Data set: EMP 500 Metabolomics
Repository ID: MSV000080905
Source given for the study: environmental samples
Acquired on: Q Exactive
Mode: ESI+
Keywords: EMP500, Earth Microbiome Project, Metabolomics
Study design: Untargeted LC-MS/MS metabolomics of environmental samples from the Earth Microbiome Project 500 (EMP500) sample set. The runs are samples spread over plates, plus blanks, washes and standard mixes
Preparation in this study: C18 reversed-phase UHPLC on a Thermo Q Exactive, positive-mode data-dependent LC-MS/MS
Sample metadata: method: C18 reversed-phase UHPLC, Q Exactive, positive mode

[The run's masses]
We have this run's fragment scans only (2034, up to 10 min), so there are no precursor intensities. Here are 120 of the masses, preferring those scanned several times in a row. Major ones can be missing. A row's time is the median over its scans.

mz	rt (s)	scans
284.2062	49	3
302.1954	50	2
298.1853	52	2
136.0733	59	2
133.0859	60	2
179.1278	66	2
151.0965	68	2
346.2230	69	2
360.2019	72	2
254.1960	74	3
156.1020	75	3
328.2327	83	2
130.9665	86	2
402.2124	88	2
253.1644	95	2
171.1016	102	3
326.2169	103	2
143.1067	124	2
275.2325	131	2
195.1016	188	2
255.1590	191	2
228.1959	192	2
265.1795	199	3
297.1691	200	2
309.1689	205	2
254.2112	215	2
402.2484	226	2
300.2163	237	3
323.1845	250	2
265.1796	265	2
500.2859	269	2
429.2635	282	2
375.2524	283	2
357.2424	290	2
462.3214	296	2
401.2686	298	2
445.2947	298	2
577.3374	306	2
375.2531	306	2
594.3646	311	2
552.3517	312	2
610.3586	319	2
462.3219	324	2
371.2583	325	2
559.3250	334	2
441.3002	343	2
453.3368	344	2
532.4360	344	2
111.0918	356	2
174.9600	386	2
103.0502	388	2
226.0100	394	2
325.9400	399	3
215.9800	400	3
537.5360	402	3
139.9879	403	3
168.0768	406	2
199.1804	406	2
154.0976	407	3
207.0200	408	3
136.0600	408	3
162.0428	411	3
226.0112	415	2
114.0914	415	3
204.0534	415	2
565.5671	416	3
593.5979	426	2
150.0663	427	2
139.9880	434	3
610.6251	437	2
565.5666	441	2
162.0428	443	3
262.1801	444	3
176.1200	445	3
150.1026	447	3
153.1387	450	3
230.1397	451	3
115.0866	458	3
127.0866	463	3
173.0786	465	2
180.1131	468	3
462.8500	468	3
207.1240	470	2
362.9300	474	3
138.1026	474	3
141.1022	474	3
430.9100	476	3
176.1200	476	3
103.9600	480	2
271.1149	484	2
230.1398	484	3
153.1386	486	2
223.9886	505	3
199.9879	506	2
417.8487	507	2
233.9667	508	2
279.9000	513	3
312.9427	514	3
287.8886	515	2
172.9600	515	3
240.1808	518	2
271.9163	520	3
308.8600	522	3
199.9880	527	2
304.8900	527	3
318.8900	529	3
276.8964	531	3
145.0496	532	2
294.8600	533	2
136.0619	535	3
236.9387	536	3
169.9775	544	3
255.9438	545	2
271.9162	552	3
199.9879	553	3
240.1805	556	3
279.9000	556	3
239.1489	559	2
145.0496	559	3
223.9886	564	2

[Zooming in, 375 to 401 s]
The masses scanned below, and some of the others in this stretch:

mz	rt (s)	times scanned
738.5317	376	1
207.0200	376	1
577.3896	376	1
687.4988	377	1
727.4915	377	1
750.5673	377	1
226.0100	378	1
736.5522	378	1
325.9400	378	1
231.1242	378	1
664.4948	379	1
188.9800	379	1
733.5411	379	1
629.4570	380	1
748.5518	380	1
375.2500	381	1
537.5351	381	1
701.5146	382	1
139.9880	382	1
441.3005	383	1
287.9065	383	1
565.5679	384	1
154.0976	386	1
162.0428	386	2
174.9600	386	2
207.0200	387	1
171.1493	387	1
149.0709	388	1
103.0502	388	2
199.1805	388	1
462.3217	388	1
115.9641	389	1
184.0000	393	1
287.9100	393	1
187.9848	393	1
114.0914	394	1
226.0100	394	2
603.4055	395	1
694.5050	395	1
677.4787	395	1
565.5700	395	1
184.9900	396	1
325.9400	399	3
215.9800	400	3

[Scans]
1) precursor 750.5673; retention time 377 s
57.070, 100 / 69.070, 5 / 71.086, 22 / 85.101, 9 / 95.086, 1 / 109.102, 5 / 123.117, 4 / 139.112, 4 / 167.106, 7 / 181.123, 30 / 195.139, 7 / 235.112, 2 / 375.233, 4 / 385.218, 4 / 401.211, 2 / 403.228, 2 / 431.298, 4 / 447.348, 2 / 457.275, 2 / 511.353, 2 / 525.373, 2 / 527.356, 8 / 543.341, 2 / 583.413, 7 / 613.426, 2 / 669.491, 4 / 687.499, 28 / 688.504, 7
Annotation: Small ions: 109.102 C8H13+, 85.101 C6H13+, 71.086 C5H11+, 57.070 C4H9+. Ranked ion formulas (unconfirmed): C47H76NO6+ 0.31. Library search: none.

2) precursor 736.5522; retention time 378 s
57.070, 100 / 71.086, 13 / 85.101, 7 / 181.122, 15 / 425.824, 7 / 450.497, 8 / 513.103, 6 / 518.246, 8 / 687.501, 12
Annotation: Small ions: 85.101 C6H13+, 71.086 C5H11+, 57.070 C4H9+. Ranked ion formulas (unconfirmed): C46H74NO6+ 0.20. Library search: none.

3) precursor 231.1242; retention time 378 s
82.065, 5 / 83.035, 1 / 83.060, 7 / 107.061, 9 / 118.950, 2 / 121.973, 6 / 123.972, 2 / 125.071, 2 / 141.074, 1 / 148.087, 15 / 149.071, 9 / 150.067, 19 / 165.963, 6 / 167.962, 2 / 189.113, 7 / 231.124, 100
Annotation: Ion C12H15N4O+, likely [M+H]+ of C12H14N4O; structure open.
Ranked candidates for C12H14N4O [M+H]+:
Cc1cc(-n2c(C)nc(C)cc2=O)nc(C)n1 (in silico): 6%
Cc1cc(N2N=C(C3CC3)CC2=O)nc(C)n1: 4%
something else: 90%
Assigned peaks:
231.124 C12H15N4O+ (precursor)
189.113 C10H13N4+ (loss of C2H2O)
150.067 C7H8N3O+ (loss of C5H7N)
149.071 C8H9N2O+ (loss of C4H6N2)
148.087 C8H10N3+ (loss of C4H5NO)
125.071 C6H9N2O+ (loss of C6H6N2)
107.061 C6H7N2+ (loss of C6H8N2O)
83.060 C4H7N2+ (loss of C8H8N2O)
82.065 C5H8N+ (loss of C7H7N3O)

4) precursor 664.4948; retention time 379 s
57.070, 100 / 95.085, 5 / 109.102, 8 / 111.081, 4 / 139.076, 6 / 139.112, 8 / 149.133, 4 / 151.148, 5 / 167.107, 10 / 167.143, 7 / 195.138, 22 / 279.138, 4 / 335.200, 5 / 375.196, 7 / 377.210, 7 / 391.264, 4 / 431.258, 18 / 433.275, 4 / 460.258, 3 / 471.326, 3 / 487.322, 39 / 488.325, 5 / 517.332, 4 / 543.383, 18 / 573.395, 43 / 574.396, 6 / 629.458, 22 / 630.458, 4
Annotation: Ion C42H66NO5+, likely [M+NH4]+ of C42H62O5; structure open. Likely class: Benzene and substituted derivatives.
Assigned peaks:
629.458 C42H61O4+ (loss of H2O + NH3)
433.275 C29H37O3+
377.210 C25H29O3+
335.200 C23H27O2+
195.138 C12H19O2+
167.143 C11H19O+
167.107 C10H15O2+
151.148 C11H19+
149.133 C11H17+
139.112 C9H15O+
139.076 C8H11O2+
111.081 C7H11O+
109.102 C8H13+
95.085 C7H11+
57.070 C4H9+

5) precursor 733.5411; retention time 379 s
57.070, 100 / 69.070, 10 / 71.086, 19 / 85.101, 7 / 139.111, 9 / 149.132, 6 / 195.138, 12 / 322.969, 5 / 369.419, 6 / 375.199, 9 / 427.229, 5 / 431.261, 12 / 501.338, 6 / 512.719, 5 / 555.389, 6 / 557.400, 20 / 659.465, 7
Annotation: Small ions: 149.132 C11H17+, 85.101 C6H13+, 71.086 C5H11+, 69.070 C5H9+, 57.070 C4H9+. Formula: undetermined. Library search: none.

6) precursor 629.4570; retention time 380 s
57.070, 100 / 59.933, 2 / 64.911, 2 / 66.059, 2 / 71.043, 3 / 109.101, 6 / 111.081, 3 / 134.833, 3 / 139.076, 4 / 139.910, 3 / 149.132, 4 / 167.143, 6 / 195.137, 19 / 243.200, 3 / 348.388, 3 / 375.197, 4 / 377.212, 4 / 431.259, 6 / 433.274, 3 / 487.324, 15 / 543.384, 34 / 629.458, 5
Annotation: Appears at about the same time as scan 4, and together they fit one molecule, C42H62O5, as [M+NH4]+ there and [M+H-H2O]+ here. Without that clue: Small ions: 109.101 C8H13+, 57.070 C4H9+. Ranked ion formulas (unconfirmed): C42H61O4+ 0.33. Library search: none.

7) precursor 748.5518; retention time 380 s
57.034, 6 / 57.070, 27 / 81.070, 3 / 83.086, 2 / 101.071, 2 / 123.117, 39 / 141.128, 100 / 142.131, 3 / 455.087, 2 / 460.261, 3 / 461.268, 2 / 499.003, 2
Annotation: Small ions: 123.117 C9H15+, 57.070 C4H9+, 57.034 C3H5O+. Ranked ion formulas (unconfirmed): C47H74NO6+ 0.18. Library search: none.

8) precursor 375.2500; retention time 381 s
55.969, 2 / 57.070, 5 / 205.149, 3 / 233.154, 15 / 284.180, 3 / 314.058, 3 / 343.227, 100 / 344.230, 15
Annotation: Ion C23H35O4+, likely [M+H]+ of C23H34O4; structure open. Likely class: Organooxygen compounds.
Ranked candidates for C23H34O4 [M+H]+:
COC(=O)C1CCCCC1C(=O)c1cc(C(C)(C)C)c(O)c(C(C)(C)C)c1 (in silico): 10%
something else: 90%
Assigned peaks:
343.227 C22H31O3+ (loss of CH4O)
233.154 C15H21O2+ (loss of C8H14O2)
57.070 C4H9+

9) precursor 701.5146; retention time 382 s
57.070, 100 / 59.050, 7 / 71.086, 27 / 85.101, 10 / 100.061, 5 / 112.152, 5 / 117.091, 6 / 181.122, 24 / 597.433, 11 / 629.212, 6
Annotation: Small ions: 85.101 C6H13+, 71.086 C5H11+, 59.050 C3H7O+, 57.070 C4H9+. Ranked ion formulas (unconfirmed): C46H69O5+ 0.23. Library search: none.

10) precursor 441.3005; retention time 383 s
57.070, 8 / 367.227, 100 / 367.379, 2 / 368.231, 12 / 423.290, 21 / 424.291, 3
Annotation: Ion formula probably C28H41O4+.
Assigned peaks:
423.290 C28H39O3+ (loss of H2O)
367.227 C24H31O3+ (loss of C4H10O)
57.070 C4H9+

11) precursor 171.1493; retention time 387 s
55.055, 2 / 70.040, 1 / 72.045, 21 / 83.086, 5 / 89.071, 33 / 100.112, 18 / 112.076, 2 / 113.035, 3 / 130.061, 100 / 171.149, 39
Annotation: Ion C9H19N2O+, likely [M+H]+ of C9H18N2O; structure open.

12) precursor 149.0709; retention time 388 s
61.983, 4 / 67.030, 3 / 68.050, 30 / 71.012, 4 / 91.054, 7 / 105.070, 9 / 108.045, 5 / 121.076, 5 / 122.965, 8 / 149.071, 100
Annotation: Ion formula C8H9N2O+; adduct and structure open.
Assigned peaks:
149.071 C8H9N2O+ (precursor)
121.076 C7H9N2+ (loss of CO)
108.045 C6H6NO+ (loss of C2H3N)
91.054 C7H7+ (loss of CH2N2O)
68.050 C4H6N+ (loss of C4H3NO)
67.030 C3H3N2+ (loss of C5H6O)

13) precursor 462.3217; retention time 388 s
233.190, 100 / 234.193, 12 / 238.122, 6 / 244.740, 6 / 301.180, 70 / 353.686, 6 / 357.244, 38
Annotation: Ion formula probably C27H44NO5+.
Assigned peaks:
357.244 C23H33O3+ (loss of C4H11NO2)
301.180 C19H25O3+ (loss of C8H19NO2)
238.122 C16H16NO+
233.190 C16H25O+

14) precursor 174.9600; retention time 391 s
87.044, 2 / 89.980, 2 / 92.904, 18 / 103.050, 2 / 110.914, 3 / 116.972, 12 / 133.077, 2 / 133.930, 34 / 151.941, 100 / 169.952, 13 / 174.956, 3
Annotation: Reads as inorganic or metal-containing ion.

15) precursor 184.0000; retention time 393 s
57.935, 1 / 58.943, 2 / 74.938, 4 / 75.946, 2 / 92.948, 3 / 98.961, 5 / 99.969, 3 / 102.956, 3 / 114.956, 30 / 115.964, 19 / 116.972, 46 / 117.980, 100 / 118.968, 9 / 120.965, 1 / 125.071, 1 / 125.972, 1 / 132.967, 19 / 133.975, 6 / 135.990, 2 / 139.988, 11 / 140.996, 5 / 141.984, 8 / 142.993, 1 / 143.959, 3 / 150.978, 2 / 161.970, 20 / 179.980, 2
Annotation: Reads as inorganic or metal-containing ion.

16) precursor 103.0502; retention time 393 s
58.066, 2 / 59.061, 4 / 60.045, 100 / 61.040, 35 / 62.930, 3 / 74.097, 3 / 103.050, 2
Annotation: [M+H]+ of C3H6N2O2, probably Acetylurea, CC(=O)NC(N)=O.
Ranked candidates for C3H6N2O2 [M+H]+:
Acetylurea, CC(=O)NC(N)=O: 80%
something else: 20%
Assigned peaks:
103.050 C3H7N2O2+ (precursor)
60.045 C2H6NO+ (loss of HNCO)
59.061 C2H7N2+ (loss of CO2)

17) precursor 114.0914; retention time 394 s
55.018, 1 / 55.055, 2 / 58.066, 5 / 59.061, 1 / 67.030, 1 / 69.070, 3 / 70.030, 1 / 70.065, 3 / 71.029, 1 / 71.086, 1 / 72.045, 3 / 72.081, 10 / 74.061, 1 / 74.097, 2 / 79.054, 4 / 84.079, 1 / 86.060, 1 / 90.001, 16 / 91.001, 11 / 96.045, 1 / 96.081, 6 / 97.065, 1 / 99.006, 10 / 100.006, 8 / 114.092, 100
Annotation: Ion C6H12NO+, likely [M+H]+ of C6H11NO; structure open.

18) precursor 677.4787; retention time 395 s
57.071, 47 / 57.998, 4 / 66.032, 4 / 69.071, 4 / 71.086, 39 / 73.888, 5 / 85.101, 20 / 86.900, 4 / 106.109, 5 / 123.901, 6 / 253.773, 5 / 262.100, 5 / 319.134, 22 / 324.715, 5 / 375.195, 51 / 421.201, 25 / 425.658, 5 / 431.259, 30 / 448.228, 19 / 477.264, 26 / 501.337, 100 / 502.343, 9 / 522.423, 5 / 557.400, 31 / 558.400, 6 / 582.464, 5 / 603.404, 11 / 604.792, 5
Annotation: Small ions: 85.101 C6H13+, 71.086 C5H11+, 57.071 C4H9+. Ranked ion formulas (unconfirmed): C43H65O6+ 0.14. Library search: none.

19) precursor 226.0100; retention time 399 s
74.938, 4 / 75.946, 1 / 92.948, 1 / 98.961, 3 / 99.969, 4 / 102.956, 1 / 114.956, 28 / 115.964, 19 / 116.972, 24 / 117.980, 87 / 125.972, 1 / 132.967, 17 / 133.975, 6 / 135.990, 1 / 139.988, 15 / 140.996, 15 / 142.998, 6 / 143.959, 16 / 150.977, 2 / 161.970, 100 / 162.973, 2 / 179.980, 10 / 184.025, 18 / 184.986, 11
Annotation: Reads as inorganic or metal-containing ion.

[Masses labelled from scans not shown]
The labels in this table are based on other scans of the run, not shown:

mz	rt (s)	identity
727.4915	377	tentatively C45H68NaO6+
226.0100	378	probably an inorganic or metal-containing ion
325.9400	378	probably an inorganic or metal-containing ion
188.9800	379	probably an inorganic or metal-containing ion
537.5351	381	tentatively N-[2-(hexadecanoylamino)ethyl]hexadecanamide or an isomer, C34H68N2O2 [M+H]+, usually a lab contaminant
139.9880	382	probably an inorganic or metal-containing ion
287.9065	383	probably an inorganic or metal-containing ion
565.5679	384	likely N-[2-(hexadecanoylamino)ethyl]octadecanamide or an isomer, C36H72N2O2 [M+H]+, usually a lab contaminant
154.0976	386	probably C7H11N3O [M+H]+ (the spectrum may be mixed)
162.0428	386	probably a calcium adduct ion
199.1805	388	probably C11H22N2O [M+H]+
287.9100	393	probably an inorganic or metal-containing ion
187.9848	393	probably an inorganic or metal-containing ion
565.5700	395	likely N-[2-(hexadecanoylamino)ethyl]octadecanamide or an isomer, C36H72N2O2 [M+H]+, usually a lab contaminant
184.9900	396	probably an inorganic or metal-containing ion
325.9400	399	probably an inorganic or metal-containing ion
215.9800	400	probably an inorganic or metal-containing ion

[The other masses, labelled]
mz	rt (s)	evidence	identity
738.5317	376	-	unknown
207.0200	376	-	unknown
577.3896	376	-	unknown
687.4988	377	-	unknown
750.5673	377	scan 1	unknown
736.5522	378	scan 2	unknown
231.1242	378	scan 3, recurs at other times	probably C12H14N4O [M+H]+ (perhaps background, or a peak's tail)
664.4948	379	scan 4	probably C42H62O5 [M+NH4]+
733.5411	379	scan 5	unknown
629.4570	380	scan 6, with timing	probably [M+H-H2O]+ of the molecule that gives 664.4948 (C42H62O5)
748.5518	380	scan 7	unknown
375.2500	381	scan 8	probably C23H34O4 [M+H]+
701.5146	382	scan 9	unknown
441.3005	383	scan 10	tentatively C28H41O4+
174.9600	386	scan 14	probably an inorganic or metal-containing ion
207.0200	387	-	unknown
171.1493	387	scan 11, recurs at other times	probably C9H18N2O [M+H]+ (perhaps background, or a peak's tail)
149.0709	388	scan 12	C8H9N2O+
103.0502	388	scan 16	likely Acetylurea, C3H6N2O2 [M+H]+
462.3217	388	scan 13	tentatively C27H44NO5+
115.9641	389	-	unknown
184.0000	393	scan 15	probably an inorganic or metal-containing ion
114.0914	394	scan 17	probably C6H11NO [M+H]+
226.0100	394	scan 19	probably an inorganic or metal-containing ion
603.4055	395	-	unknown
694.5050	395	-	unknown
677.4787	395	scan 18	unknown

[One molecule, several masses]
- At 379 s, 2 masses probably come from one molecule, C42H62O5: 664.4948 [M+NH4]+ and 629.4570 [M+H-H2O]+.